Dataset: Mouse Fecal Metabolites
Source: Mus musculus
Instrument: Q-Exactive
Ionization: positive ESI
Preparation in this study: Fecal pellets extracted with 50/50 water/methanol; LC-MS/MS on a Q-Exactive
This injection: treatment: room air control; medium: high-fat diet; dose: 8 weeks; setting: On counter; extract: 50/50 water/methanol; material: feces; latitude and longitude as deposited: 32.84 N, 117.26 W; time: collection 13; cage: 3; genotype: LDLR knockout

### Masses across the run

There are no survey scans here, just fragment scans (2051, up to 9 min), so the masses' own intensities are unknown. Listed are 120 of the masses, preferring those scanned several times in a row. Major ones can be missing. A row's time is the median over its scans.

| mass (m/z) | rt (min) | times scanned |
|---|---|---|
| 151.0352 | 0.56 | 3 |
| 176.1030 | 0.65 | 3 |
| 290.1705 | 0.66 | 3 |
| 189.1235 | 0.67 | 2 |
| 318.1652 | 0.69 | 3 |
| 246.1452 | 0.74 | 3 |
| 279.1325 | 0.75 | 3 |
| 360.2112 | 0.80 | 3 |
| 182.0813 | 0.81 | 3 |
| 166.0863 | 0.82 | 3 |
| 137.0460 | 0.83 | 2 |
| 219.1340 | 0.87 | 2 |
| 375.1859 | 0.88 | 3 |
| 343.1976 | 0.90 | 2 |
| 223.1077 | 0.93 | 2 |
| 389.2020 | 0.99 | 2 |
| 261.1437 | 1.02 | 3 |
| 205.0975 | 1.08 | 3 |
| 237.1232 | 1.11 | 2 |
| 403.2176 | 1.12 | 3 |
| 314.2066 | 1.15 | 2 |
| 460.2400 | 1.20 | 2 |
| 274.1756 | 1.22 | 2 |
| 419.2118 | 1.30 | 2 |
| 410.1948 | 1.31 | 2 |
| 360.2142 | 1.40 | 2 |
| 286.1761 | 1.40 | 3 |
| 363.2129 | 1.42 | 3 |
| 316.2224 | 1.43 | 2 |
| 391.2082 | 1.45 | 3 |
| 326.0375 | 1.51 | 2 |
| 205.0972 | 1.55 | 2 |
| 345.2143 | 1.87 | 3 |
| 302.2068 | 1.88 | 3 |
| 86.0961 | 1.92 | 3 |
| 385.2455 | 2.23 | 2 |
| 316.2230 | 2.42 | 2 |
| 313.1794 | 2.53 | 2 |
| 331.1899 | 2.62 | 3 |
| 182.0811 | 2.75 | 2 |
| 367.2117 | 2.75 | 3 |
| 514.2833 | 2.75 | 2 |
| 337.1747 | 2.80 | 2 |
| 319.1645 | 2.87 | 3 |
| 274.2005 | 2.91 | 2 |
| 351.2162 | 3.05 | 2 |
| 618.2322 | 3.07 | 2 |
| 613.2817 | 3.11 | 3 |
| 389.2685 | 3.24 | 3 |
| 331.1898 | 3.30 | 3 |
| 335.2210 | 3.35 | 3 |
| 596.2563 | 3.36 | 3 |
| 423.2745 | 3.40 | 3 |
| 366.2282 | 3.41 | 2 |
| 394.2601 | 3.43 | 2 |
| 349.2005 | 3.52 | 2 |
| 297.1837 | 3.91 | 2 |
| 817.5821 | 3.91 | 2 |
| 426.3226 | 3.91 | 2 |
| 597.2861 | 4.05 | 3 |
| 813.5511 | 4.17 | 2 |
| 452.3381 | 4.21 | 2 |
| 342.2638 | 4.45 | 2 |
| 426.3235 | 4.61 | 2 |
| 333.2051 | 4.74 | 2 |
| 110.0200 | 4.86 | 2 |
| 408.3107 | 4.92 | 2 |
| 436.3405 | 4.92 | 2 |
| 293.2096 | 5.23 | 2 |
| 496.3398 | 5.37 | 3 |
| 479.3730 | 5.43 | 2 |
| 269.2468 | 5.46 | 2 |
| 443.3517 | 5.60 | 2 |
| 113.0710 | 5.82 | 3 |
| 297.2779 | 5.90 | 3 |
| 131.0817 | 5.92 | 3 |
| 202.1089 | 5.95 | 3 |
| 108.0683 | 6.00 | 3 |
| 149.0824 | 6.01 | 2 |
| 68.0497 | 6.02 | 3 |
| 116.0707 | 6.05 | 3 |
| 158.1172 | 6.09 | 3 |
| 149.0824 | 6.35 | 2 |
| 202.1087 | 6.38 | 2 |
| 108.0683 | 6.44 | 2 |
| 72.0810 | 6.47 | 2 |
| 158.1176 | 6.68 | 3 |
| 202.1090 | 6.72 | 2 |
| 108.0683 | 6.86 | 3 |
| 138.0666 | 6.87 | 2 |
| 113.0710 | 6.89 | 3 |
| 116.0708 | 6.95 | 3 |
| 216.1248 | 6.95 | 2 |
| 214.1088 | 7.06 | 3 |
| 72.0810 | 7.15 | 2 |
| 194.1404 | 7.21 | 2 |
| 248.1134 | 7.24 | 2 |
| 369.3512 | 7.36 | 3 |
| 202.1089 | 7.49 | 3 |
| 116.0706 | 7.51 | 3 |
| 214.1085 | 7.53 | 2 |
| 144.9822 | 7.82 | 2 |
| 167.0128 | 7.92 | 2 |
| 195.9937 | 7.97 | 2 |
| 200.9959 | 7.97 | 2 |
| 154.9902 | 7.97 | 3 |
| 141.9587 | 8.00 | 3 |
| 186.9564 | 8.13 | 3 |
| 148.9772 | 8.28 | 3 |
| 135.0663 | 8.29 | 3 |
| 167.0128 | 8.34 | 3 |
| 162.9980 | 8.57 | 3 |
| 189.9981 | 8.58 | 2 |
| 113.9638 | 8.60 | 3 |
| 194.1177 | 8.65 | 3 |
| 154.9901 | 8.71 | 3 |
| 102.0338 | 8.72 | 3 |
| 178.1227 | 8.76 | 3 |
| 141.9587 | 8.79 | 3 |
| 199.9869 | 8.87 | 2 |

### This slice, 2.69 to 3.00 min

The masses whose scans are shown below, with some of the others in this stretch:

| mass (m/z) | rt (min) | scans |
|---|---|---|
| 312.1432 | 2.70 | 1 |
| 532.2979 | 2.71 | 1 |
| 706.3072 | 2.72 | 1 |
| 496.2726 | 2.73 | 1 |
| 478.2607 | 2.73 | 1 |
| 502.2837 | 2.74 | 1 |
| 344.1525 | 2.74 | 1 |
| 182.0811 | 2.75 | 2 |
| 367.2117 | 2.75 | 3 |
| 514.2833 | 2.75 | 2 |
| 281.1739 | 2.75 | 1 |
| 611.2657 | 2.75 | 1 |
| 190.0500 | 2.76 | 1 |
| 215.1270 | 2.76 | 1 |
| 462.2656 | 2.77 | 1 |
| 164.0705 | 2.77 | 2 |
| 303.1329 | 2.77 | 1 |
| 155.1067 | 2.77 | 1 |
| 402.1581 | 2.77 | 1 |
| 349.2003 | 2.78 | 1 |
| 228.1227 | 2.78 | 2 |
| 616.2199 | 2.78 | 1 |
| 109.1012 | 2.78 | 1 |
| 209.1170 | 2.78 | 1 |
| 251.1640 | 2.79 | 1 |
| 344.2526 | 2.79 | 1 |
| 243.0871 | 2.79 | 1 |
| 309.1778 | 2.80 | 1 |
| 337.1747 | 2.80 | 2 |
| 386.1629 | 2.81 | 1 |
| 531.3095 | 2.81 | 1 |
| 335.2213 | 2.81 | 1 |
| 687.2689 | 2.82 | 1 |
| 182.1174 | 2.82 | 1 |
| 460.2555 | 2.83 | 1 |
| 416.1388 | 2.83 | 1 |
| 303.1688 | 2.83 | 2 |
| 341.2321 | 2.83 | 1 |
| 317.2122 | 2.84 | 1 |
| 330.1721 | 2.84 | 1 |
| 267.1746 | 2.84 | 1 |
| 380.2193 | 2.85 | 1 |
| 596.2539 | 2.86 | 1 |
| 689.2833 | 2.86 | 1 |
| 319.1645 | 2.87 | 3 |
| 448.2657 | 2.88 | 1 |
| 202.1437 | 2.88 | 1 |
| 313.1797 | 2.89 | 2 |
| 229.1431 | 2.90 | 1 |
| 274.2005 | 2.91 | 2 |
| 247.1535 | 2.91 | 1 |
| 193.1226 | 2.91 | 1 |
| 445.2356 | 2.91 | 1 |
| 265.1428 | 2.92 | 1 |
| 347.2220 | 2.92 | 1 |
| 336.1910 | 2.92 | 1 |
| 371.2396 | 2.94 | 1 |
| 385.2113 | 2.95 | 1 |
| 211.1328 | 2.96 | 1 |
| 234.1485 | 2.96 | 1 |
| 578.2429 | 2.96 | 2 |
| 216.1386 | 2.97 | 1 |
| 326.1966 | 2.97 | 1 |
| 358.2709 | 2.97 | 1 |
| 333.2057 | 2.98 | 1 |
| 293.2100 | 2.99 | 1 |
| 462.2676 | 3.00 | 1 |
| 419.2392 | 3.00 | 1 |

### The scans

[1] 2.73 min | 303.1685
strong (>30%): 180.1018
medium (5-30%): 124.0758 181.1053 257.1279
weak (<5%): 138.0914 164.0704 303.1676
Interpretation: Tentative composition C17H23N2O3+. Estimated probability 0.53.
Fragment ions:
303.1676: C17H23N2O3+ (precursor)
257.1279: C15H17N2O2+ (C2H6O lost)
180.1018: C10H14NO2+
164.0704: C9H10NO2+
124.0758: C7H10NO+

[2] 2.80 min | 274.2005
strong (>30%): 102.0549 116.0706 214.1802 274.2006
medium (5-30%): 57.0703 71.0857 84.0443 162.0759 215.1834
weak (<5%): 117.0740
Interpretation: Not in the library, but it fragments like a known compound (CCCCCCCCNC(CC(=O)O)C(=O)O) offset by +28.0313 = +C2H4. (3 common, 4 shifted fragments) Likely C14H27NO4, observed as [M+H]+. The scaffold is a hypothesis.
Fragment ions:
274.2006: C14H28NO4+ (precursor)
214.1802: C12H24NO2+ (C2H4O2 lost)
162.0759: C6H12NO4+
116.0706: C5H10NO2+
102.0549: C4H8NO2+
84.0443: C4H6NO+
71.0857: C5H11+
57.0703: C4H9+

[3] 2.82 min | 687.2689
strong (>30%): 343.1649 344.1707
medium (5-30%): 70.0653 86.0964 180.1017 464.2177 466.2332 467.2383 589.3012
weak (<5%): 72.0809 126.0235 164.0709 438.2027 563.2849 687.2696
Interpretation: Low-mass fragments fit 86.0964 C5H12N+, 70.0653 C4H8N+.

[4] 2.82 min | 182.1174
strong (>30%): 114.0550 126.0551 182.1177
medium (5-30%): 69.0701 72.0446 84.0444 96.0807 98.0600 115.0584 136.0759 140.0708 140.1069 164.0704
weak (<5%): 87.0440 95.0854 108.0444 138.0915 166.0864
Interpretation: Likely formula C10H15NO2 ([M+H]+, ion C10H16NO2+). Estimated probability 0.88.
Fragment ions:
182.1177: C10H16NO2+ (precursor)
166.0864: C9H12NO2+ (CH4 lost)
140.1069: C8H14NO+ (C2H2O lost)
140.0708: C7H10NO2+ (C3H6 lost)
138.0915: C8H12NO+ (C2H4O lost)
136.0759: C8H10NO+ (C2H6O lost)
126.0551: C6H8NO2+ (C4H8 lost)
114.0550: C5H8NO2+ (C5H8 lost)
108.0444: C6H6NO+ (C4H10O lost)
98.0600: C5H8NO+ (C5H8O lost)
96.0807: C6H10N+ (C4H6O2 lost)
95.0854: C7H11+ (C3H5NO2 lost)
84.0444: C4H6NO+ (C6H10O lost)
72.0446: C3H6NO+
69.0701: C5H9+

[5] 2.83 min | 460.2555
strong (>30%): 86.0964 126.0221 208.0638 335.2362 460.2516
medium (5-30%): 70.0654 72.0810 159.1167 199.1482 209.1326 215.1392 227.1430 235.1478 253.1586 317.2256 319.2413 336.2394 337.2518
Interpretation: Tentative composition C26H38NO4S+. Estimated probability 0.53.
Fragment ions:
460.2516: C26H38NO4S+ (precursor)
337.2518: C24H33O+
335.2362: C24H31O+
319.2413: C24H31+
317.2256: C24H29+
253.1586: C18H21O+
235.1478: C18H19+
227.1430: C16H19O+
209.1326: C16H17+
208.0638: C7H14NO4S+
199.1482: C15H19+
159.1167: C12H15+
126.0221: C2H8NO3S+
86.0964: C5H12N+
72.0810: C4H10N+
70.0654: C4H8N+

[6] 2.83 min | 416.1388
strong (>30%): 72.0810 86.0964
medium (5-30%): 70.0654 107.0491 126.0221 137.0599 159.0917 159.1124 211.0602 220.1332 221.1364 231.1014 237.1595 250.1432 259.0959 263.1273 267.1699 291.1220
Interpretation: Tentative composition C18H26NO8S+. This scan alone may not settle the call. Estimated probability 0.56.
Fragment ions:
291.1220: C16H19O5+
263.1273: C15H19O4+
259.0959: C15H15O4+
250.1432: C14H20NO3+
231.1014: C14H15O3+
220.1332: C13H18NO2+
211.0602: C10H11O5+
137.0599: C8H9O2+
126.0221: C2H8NO3S+
107.0491: C7H7O+
86.0964: C5H12N+
72.0810: C4H10N+
70.0654: C4H8N+
Chance of each structure for C18H25NO8S [M+H]+:
COC1=C(OC)C(=O)C(CC=C(C)CCC(=O)NCCS(=O)(=O)O)=C(C)C1=O (in silico), p=0.11
none of these, p=0.89

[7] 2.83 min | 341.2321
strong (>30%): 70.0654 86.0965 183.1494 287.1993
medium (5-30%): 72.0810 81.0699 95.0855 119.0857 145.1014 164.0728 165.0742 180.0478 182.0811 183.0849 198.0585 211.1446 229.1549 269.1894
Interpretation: Neutral losses: 3 H2O to 287.1993. Low-mass fragments fit 145.1014 C11H13+, 119.0857 C9H11+, 95.0855 C7H11+, 86.0965 C5H12N+, 81.0699 C6H9+, 72.0810 C4H10N+, 70.0654 C4H8N+. Often a marker: 86.0965 (leucine or isoleucine immonium), 70.0654 (proline immonium); isomers are possible.

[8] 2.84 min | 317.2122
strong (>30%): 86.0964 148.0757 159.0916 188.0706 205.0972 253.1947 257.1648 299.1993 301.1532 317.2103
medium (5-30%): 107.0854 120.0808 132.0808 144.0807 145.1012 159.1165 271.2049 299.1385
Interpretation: Low-mass fragments fit 159.1165 C12H15+, 145.1012 C11H13+, 107.0854 C8H11+, 86.0964 C5H12N+. Often a marker: 86.0964 (leucine or isoleucine immonium); isomers are possible.

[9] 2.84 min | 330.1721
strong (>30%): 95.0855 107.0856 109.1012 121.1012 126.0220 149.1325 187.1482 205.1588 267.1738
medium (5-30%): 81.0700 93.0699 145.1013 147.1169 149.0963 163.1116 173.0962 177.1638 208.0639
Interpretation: Ranked ion formulas (unconfirmed): C19H25ClN3+ 0.50; C16H28NO4S+ 0.16; C19H24NO4+ 0.12. Top candidate: [M+H]+ of C19H24ClN3. Assuming C19H25ClN3+: fragment formulas: 208.0639 C10H11ClN3+, 187.1482 C14H19+, 177.1638 C13H21+, 149.1325 C11H17+, 147.1169 C11H15+, 145.1013 C11H13+, 121.1012 C9H13+, 109.1012 C8H13+, 107.0856 C8H11+, 95.0855 C7H11+, 93.0699 C7H9+, 81.0700 C6H9+. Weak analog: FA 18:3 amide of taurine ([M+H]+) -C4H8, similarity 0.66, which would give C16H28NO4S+.

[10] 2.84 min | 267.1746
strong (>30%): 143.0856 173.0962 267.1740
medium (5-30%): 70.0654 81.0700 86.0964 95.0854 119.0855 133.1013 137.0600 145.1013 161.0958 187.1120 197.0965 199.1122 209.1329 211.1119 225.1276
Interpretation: Formula only (level 4): ion C19H23O+; adduct uncertain.
Fragment ions:
267.1740: C19H23O+ (precursor)
225.1276: C16H17O+ (C3H6 lost)
211.1119: C15H15O+ (C4H8 lost)
209.1329: C16H17+ (C3H6O lost)
199.1122: C14H15O+ (C5H8 lost)
197.0965: C14H13O+ (C5H10 lost)
187.1120: C13H15O+ (C6H8 lost)
173.0962: C12H13O+ (C7H10 lost)
161.0958: C11H13O+
145.1013: C11H13+
143.0856: C11H11+
133.1013: C10H13+
119.0855: C9H11+
95.0854: C7H11+
81.0700: C6H9+

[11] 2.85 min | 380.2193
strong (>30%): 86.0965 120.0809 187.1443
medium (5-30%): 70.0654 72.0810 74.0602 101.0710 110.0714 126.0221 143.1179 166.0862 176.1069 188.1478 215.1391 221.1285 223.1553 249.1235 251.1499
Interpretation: Likely formula C19H29N3O5 ([M+H]+, ion C19H30N3O5+). Estimated probability 0.95. Class: Polypeptides.
Fragment ions:
251.1499: C14H21NO3+•
249.1235: C13H17N2O3+
223.1553: C10H23O5+
221.1285: C12H17N2O2+
215.1391: C10H19N2O3+
187.1443: C9H19N2O2+
176.1069: C11H14NO+
166.0862: C9H12NO2+
143.1179: C7H15N2O+
120.0809: C8H10N+
110.0714: C5H8N3+
101.0710: C4H9N2O+
86.0965: C5H12N+
74.0602: C3H8NO+
72.0810: C4H10N+
70.0654: C4H8N+
Chance of each structure for C19H29N3O5 [M+H]+:
Thr-Phe-Ile, CCC(C)C(NC(=O)C(Cc1ccccc1)NC(=O)C(N)C(C)O)C(=O)O, p=0.16
Thr-Phe-Leu, CC(C)CC(NC(=O)C(Cc1ccccc1)NC(=O)C(N)C(C)O)C(=O)O, p=0.05
none of these, p=0.79

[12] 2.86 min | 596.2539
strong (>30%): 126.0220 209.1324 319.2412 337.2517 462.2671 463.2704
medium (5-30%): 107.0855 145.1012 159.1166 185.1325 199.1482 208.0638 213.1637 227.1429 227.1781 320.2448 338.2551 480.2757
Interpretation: [M+H]+ of C26H45NO10S2; a weak lead is 3-Sulfocholyltaurine, CC(CCC(=O)NCCS(=O)(=O)O)C1CCC2C3C(O)CC4CC(OS(=O)(=O)O)CCC4(C)C3CC(O)C12C or something close to it. Estimated probability 0.52. Class: Steroids and steroid derivatives.
Fragment ions:
462.2671: C22H40NO9+
337.2517: C24H33O+
319.2412: C24H31+
227.1781: C17H23+
227.1429: C16H19O+
213.1637: C16H21+
209.1324: C16H17+
208.0638: C7H14NO4S+
199.1482: C15H19+
185.1325: C14H17+
159.1166: C12H15+
145.1012: C11H13+
126.0220: C2H8NO3S+
107.0855: C8H11+
Chance of each structure for C26H45NO10S2 [M+H]+:
3-Sulfocholyltaurine, CC(CCC(=O)NCCS(=O)(=O)O)C1CCC2C3C(O)CC4CC(OS(=O)(=O)O)CCC4(C)C3CC(O)C12C, p=0.40
CC(CCC(=O)NCCS(=O)(=O)O)C1CCC2C3C(OS(=O)(=O)O)CC4CC(O)CCC4(C)C3CC(O)C12C, p=0.13
CC(CCC(=O)NCCS(=O)(=O)O)C1CCC2C3C(OS(=O)(=O)O)C(O)C4CC(O)CCC4(C)C3CCC12C, p=0.06
none of these, p=0.41

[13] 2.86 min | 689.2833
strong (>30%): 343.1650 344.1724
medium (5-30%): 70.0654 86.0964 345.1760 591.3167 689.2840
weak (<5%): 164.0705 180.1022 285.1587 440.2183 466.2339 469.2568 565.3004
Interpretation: Low-mass fragments fit 86.0964 C5H12N+, 70.0654 C4H8N+.

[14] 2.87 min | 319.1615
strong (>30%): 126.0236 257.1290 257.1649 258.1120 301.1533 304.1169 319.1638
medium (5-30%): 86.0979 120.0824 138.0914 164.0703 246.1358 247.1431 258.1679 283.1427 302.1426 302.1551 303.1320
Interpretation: Unknown.

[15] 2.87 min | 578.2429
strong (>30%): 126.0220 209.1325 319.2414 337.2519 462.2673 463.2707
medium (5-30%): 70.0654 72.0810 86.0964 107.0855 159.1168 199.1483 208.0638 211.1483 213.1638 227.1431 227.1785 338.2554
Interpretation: [M+H-H2O]+ of C26H45NO10S2; a weak lead is 3-Sulfocholyltaurine, CC(CCC(=O)NCCS(=O)(=O)O)C1CCC2C3C(O)CC4CC(OS(=O)(=O)O)CCC4(C)C3CC(O)C12C or something close to it. Estimated probability 0.52. Class: Steroids and steroid derivatives.
Fragment ions:
337.2519: C24H33O+
319.2414: C24H31+
227.1785: C17H23+
227.1431: C16H19O+
213.1638: C16H21+
211.1483: C16H19+
209.1325: C16H17+
208.0638: C7H14NO4S+
199.1483: C15H19+
159.1168: C12H15+
126.0220: C2H8NO3S+
107.0855: C8H11+
86.0964: C5H12N+
72.0810: C4H10N+
70.0654: C4H8N+
Chance of each structure:
3-Sulfocholyltaurine, CC(CCC(=O)NCCS(=O)(=O)O)C1CCC2C3C(O)CC4CC(OS(=O)(=O)O)CCC4(C)C3CC(O)C12C as [M+H-H2O]+, p=0.20
CC(CCC(=O)NCCS(=O)(=O)O)C1CCC2C3C(OS(=O)(=O)O)CC4CC(O)CCC4(C)C3CC(O)C12C as [M+H-H2O]+, p=0.07
CC(CCC(=O)NCCS(=O)(=O)O)C1CCC2C3C(O)C=C4CC(OS(=O)(=O)O)CCC4(C)C3CCC12C as [M+H]+, p=0.06
none of these, p=0.67

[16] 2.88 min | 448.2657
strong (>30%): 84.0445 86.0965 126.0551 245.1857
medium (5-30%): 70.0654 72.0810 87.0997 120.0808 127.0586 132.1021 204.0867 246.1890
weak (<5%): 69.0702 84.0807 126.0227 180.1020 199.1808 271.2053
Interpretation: Neutral losses: C8H13NO5 to 245.1857. Low-mass fragments fit 120.0808 C8H10N+, 86.0965 C5H12N+, 84.0445 C4H6NO+, 72.0810 C4H10N+, 70.0654 C4H8N+. Often a marker: 86.0965 (leucine or isoleucine immonium), 84.0445 (glutamate or glutamine fragment); isomers are possible. Ranked ion formulas (unconfirmed): C20H38N3O8+ 0.14.

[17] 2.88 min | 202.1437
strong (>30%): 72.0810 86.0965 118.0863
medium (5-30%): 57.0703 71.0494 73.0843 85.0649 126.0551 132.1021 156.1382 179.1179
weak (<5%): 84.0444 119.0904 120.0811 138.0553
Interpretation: Likely formula C10H19NO3 ([M+H]+, ion C10H20NO3+). Estimated probability 0.96. Class: Carboxylic acids and derivatives.
Fragment ions:
156.1382: C9H18NO+ (CH2O2 lost)
132.1021: C6H14NO2+ (C4H6O lost)
118.0863: C5H12NO2+ (C5H8O lost)
86.0965: C5H12N+
85.0649: C5H9O+
84.0444: C4H6NO+
72.0810: C4H10N+
71.0494: C4H7O+
57.0703: C4H9+

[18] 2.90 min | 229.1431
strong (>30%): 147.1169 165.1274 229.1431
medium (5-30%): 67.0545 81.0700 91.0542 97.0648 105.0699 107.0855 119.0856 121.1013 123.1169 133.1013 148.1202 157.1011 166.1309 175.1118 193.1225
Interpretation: Ion formula C12H21O4+; adduct and structure open. Estimated probability 1.00.
Fragment ions:
229.1431: C12H21O4+ (precursor)
193.1225: C12H17O2+ (2 H2O lost)
175.1118: C12H15O+ (3 H2O lost)
165.1274: C11H17O+ (CH2O2 + H2O lost)
157.1011: C12H13+
147.1169: C11H15+
133.1013: C10H13+
123.1169: C9H15+
121.1013: C9H13+
119.0856: C9H11+
107.0855: C8H11+
105.0699: C8H9+
97.0648: C6H9O+
91.0542: C7H7+
81.0700: C6H9+
67.0545: C5H7+

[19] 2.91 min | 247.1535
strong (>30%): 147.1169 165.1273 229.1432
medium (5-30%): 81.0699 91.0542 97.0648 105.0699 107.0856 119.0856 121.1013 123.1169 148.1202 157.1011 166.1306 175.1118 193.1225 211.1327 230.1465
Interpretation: Likely formula C12H22O5 ([M+H]+, ion C12H23O5+). Estimated probability 0.99.
Fragment ions:
229.1432: C12H21O4+ (H2O lost)
211.1327: C12H19O3+ (2 H2O lost)
193.1225: C12H17O2+ (3 H2O lost)
175.1118: C12H15O+
165.1273: C11H17O+
157.1011: C12H13+
147.1169: C11H15+
123.1169: C9H15+
121.1013: C9H13+
119.0856: C9H11+
107.0856: C8H11+
105.0699: C8H9+
97.0648: C6H9O+
91.0542: C7H7+
81.0699: C6H9+

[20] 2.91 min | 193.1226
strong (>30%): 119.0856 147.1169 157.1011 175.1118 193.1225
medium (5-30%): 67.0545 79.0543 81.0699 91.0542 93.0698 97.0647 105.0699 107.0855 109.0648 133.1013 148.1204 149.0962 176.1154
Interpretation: Ion formula C12H17O2+; adduct and structure open. Possibly formed in the source. Estimated probability 1.00.
Fragment ions:
193.1225: C12H17O2+ (precursor)
175.1118: C12H15O+ (H2O lost)
157.1011: C12H13+ (2 H2O lost)
149.0962: C10H13O+ (C2H4O lost)
147.1169: C11H15+ (CH2O2 lost)
133.1013: C10H13+ (C2H4O2 lost)
119.0856: C9H11+ (C3H6O2 lost)
109.0648: C7H9O+ (C5H8O lost)
107.0855: C8H11+ (C4H6O2 lost)
105.0699: C8H9+ (C4H8O2 lost)
97.0647: C6H9O+ (C6H8O lost)
93.0698: C7H9+
91.0542: C7H7+
81.0699: C6H9+
79.0543: C6H7+
67.0545: C5H7+

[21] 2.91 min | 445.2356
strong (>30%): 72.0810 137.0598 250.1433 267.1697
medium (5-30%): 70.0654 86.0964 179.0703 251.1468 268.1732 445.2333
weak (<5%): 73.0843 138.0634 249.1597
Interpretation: Tentatively JBIR-94, COc1cc(CCC(=O)NCCCCNC(=O)CCc2ccc(O)c(OC)c2)ccc1O (C24H32N2O6, [M+H]+). Estimated probability 0.69. Class: Phenols.
Fragment ions:
445.2333: C24H33N2O6+ (precursor)
267.1697: C14H23N2O3+
250.1433: C14H20NO3+
249.1597: C14H21N2O2+
179.0703: C10H11O3+
137.0598: C8H9O2+
86.0964: C5H12N+
72.0810: C4H10N+
70.0654: C4H8N+
Chance of each structure for C24H32N2O6 [M+H]+:
JBIR-94, COc1cc(CCC(=O)NCCCCNC(=O)CCc2ccc(O)c(OC)c2)ccc1O, p=0.69
none of these, p=0.31

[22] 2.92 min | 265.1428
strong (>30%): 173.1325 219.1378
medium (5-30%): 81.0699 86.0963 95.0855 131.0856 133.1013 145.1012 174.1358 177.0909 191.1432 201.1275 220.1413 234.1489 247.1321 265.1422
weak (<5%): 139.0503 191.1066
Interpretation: Likely formula C15H20O4 ([M+H]+, ion C15H21O4+). Estimated probability 0.98.
Fragment ions:
265.1422: C15H21O4+ (precursor)
247.1321: C15H19O3+ (H2O lost)
219.1378: C14H19O2+ (CH2O2 lost)
201.1275: C14H17O+ (CH2O2 + H2O lost)
191.1432: C13H19O+ (C2H2O3 lost)
191.1066: C12H15O2+ (C3H6O2 lost)
177.0909: C11H13O2+ (C4H8O2 lost)
173.1325: C13H17+ (C2H4O4 lost)
145.1012: C11H13+
133.1013: C10H13+
131.0856: C10H11+
95.0855: C7H11+
81.0699: C6H9+
Chance of each structure for C15H20O4 [M+H]+:
C=C1C(=O)OCC1CC=C(C)CC1CC(C)C(=O)O1, p=0.22
coriolopsin B, CC1(C)CC2=C(C(=O)O)C3CCC(C)(OC3=O)C2C1, p=0.03
none of these, p=0.75

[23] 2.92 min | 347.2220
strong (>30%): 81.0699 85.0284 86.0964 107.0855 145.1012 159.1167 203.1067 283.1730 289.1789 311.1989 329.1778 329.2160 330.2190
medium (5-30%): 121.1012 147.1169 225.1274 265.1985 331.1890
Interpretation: Low-mass fragments fit 159.1167 C12H15+, 147.1169 C11H15+, 145.1012 C11H13+, 121.1012 C9H13+, 107.0855 C8H11+, 86.0964 C5H12N+, 85.0284 C4H5O2+, 81.0699 C6H9+. Often a marker: 86.0964 (leucine or isoleucine immonium); isomers are possible.

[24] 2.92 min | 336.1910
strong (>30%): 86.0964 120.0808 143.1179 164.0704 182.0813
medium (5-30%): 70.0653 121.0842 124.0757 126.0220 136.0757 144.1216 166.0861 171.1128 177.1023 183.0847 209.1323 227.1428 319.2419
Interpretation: [M+H]+ of C17H25N3O4; a weak lead is Gly-Leu-Phe, CC(C)CC(NC(=O)CN)C(=O)NC(Cc1ccccc1)C(=O)O or something close to it. Estimated probability 0.51.
Fragment ions:
227.1428: C16H19O+
209.1323: C16H17+
182.0813: C9H12NO3+
177.1023: C10H13N2O+
171.1128: C8H15N2O2+
166.0861: C9H12NO2+
164.0704: C9H10NO2+
143.1179: C7H15N2O+
136.0757: C8H10NO+
124.0757: C7H10NO+
120.0808: C8H10N+
86.0964: C5H12N+
70.0653: C4H8N+
Chance of each structure for C17H25N3O4 [M+H]+:
Gly-Leu-Phe, CC(C)CC(NC(=O)CN)C(=O)NC(Cc1ccccc1)C(=O)O, p=0.14
Leu-Gly-Phe, CC(C)CC(N)C(=O)NCC(=O)NC(Cc1ccccc1)C(=O)O, p=0.04
Gly-Ile-Phe, CCC(C)C(NC(=O)CN)C(=O)NC(Cc1ccccc1)C(=O)O, p=0.04
none of these, p=0.78

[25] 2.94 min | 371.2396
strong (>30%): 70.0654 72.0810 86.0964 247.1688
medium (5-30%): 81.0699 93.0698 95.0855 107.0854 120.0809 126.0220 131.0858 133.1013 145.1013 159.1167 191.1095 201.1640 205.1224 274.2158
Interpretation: Low-mass fragments fit 159.1167 C12H15+, 145.1013 C11H13+, 133.1013 C10H13+, 131.0858 C10H11+, 120.0809 C8H10N+, 107.0854 C8H11+, 95.0855 C7H11+, 93.0698 C7H9+, 86.0964 C5H12N+, 81.0699 C6H9+, 72.0810 C4H10N+, 70.0654 C4H8N+. Often a marker: 120.0809 (phenylalanine immonium), 86.0964 (leucine or isoleucine immonium), 70.0654 (proline immonium); isomers are possible.

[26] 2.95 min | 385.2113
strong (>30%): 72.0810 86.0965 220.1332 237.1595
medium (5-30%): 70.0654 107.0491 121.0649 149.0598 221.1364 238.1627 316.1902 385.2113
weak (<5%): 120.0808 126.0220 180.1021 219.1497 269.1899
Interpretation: Tentative composition C22H29N2O4+. Estimated probability 0.81.
Fragment ions:
385.2113: C22H29N2O4+ (precursor)
316.1902: C19H26NO3+ (C3H3NO lost)
269.1899: C19H25O+
237.1595: C13H21N2O2+
220.1332: C13H18NO2+
219.1497: C13H19N2O+
149.0598: C9H9O2+
121.0649: C8H9O+
120.0808: C8H10N+
107.0491: C7H7O+
86.0965: C5H12N+
72.0810: C4H10N+
70.0654: C4H8N+

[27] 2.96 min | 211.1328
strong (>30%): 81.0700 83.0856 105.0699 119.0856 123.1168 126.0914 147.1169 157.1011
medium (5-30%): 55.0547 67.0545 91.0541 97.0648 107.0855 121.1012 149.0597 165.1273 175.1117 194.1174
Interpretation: Appears at about the same time as scan 19, and the two masses fit one molecule, C12H22O5, as [M+H]+ there and [M+H-2H2O]+ here. The ion is then C12H19O3+.
Fragment ions:
175.1117: C12H15O+ (2 H2O lost)
165.1273: C11H17O+ (CH2O2 lost)
157.1011: C12H13+ (3 H2O lost)
149.0597: C9H9O2+
147.1169: C11H15+ (CH2O2 + H2O lost)
123.1168: C9H15+ (C3H4O3 lost)
121.1012: C9H13+ (C3H6O3 lost)
119.0856: C9H11+ (C3H8O3 lost)
107.0855: C8H11+
105.0699: C8H9+
97.0648: C6H9O+
91.0541: C7H7+
83.0856: C6H11+
81.0700: C6H9+
67.0545: C5H7+
55.0547: C4H7+

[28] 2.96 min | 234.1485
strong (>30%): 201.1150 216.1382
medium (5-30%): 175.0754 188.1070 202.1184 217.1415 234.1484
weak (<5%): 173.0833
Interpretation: Ion formula C14H20NO2+; adduct and structure open. Estimated probability 1.00. Class: Indoles and derivatives.
Fragment ions:
234.1484: C14H20NO2+ (precursor)
216.1382: C14H18NO+ (H2O lost)
201.1150: C13H15NO+•
188.1070: C12H14NO+ (C2H6O lost)
175.0754: C11H11O2+ (C3H9N lost)

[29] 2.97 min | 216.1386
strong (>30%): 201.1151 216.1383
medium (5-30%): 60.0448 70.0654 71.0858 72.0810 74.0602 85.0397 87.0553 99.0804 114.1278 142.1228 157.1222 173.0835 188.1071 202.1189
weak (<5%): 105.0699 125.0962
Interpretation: Likely formula C14H17NO ([M+H]+, ion C14H18NO+). Estimated probability 0.88.
Fragment ions:
216.1383: C14H18NO+ (precursor)
201.1151: C13H15NO+•
188.1071: C12H14NO+ (C2H4 lost)
125.0962: C8H13O+ (C6H5N lost)
105.0699: C8H9+
99.0804: C6H11O+
74.0602: C3H8NO+
72.0810: C4H10N+
71.0858: C5H11+
70.0654: C4H8N+
60.0448: C2H6NO+

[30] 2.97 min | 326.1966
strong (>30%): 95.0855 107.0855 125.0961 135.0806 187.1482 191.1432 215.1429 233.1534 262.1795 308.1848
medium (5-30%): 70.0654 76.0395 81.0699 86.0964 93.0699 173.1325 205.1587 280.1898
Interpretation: Ion formula C17H28NO5+; adduct and structure open. Estimated probability 0.98.
Fragment ions:
308.1848: C17H26NO4+ (H2O lost)
280.1898: C16H26NO3+ (CH2O2 lost)
262.1795: C16H24NO2+ (CH2O2 + H2O lost)
233.1534: C15H21O2+ (C2H7NO3 lost)
215.1429: C15H19O+
205.1587: C14H21O+
191.1432: C13H19O+
187.1482: C14H19+
173.1325: C13H17+
135.0806: C9H11O+
125.0961: C8H13O+
107.0855: C8H11+
95.0855: C7H11+
93.0699: C7H9+
86.0964: C5H12N+
81.0699: C6H9+
76.0395: C2H6NO2+
70.0654: C4H8N+

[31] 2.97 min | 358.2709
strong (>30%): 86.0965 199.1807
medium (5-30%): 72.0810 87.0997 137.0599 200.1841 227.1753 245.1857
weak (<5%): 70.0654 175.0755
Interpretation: Likely formula C18H35N3O4 ([M+H]+, ion C18H36N3O4+). Estimated probability 0.97.
Fragment ions:
245.1857: C12H25N2O3+
227.1753: C12H23N2O2+
199.1807: C11H23N2O+
137.0599: C8H9O2+
86.0965: C5H12N+
72.0810: C4H10N+
70.0654: C4H8N+
Chance of each structure for C18H35N3O4 [M+H]+:
Leu-leu-leu, CC(C)CC(N)C(=O)NC(CC(C)C)C(=O)NC(CC(C)C)C(=O)O, p=0.15
Ile-Ile-Ile, CCC(C)C(N)C(=O)NC(C(=O)NC(C(=O)O)C(C)CC)C(C)CC, p=0.04
none of these, p=0.81

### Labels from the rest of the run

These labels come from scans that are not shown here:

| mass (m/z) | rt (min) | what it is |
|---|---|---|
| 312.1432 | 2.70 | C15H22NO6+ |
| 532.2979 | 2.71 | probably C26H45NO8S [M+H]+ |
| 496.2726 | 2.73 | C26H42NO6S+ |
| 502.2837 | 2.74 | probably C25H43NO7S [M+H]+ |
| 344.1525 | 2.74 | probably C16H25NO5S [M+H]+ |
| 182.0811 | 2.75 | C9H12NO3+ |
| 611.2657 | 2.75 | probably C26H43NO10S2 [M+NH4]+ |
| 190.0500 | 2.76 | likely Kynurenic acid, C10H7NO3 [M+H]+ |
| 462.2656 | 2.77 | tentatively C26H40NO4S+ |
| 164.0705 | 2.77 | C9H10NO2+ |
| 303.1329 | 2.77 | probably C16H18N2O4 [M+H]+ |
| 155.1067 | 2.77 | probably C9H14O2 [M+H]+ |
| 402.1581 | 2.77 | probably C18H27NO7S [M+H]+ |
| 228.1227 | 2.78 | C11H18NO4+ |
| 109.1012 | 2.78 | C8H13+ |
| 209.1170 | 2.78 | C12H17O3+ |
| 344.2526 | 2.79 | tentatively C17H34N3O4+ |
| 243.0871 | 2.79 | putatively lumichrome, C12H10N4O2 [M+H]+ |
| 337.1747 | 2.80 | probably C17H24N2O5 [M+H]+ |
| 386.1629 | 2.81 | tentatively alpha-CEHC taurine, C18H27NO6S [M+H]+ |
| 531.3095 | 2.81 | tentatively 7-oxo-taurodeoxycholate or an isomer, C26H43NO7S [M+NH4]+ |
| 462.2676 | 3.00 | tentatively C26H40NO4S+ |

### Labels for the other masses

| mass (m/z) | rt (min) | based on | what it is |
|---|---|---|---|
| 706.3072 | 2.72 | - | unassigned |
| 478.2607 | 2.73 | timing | probably [M+H-2H2O]+ of the molecule that gives 531.3095 (tentatively 7-oxo-taurodeoxycholate or an isomer) |
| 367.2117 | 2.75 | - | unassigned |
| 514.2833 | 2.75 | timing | probably [M+H]+ of the molecule that gives 531.3095 (tentatively 7-oxo-taurodeoxycholate or an isomer) |
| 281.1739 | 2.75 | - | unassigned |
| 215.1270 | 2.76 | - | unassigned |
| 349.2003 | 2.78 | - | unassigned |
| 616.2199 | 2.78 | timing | probably [M+Na]+ of the molecule that gives 611.2657 (C26H43NO10S2) |
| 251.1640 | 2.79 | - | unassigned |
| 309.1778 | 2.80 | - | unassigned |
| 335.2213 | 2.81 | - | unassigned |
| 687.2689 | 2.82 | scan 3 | unassigned |
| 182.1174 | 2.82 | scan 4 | probably C10H15NO2 [M+H]+ |
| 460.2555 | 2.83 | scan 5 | tentatively C26H38NO4S+ |
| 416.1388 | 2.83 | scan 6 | tentatively C18H26NO8S+ |
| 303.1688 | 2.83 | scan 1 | tentatively C17H23N2O3+ |
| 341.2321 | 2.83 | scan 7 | unassigned |
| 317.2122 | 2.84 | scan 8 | unassigned |
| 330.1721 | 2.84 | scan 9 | unassigned |
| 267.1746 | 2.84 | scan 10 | C19H23O+ |
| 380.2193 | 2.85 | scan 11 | probably C19H29N3O5 [M+H]+ |
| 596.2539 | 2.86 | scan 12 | tentatively 3-Sulfocholyltaurine or an isomer, C26H45NO10S2 [M+H]+ |
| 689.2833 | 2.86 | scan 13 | unassigned |
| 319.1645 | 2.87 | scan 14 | unassigned |
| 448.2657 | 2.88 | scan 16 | unassigned |
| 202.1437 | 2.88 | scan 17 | probably C10H19NO3 [M+H]+ |
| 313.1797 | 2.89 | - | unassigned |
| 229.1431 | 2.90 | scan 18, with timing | probably [M+H-H2O]+ of the molecule that gives 247.1535 (C12H22O5) |
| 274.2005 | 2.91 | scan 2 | probably C14H27NO4 [M+H]+ |
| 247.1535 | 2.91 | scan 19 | probably C12H22O5 [M+H]+ |
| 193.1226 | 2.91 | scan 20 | C12H17O2+ |
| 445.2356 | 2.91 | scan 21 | tentatively JBIR-94, C24H32N2O6 [M+H]+ |
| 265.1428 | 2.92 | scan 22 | probably C15H20O4 [M+H]+ |
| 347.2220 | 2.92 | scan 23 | unassigned |
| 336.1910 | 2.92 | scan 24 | tentatively Gly-Leu-Phe or an isomer, C17H25N3O4 [M+H]+ |
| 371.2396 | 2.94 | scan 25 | unassigned |
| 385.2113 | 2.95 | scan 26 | tentatively C22H29N2O4+ |
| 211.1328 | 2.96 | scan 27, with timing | probably [M+H-2H2O]+ of the molecule that gives 247.1535 (C12H22O5) |
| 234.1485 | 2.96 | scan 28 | C14H20NO2+ |
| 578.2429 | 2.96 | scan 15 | tentatively 3-Sulfocholyltaurine or an isomer, C26H45NO10S2 [M+H-H2O]+ |
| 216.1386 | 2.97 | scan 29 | probably C14H17NO [M+H]+ |
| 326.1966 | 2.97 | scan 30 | C17H28NO5+ |
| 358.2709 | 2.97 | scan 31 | probably C18H35N3O4 [M+H]+ |
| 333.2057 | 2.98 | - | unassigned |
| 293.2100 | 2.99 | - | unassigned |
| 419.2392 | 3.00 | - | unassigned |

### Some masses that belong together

- At 2.75 min, 2 masses probably come from one molecule, C26H43NO10S2: 611.2657 [M+NH4]+ and 616.2199 [M+Na]+.
- At 2.81 min, 3 masses probably come from one molecule, tentatively 7-oxo-taurodeoxycholate or an isomer (C26H43NO7S): 531.3095 [M+NH4]+, 514.2833 [M+H]+ and 478.2607 [M+H-2H2O]+.
- At 2.91 min, 3 masses probably come from one molecule, C12H22O5: 247.1535 [M+H]+, 229.1431 [M+H-H2O]+ and 211.1328 [M+H-2H2O]+.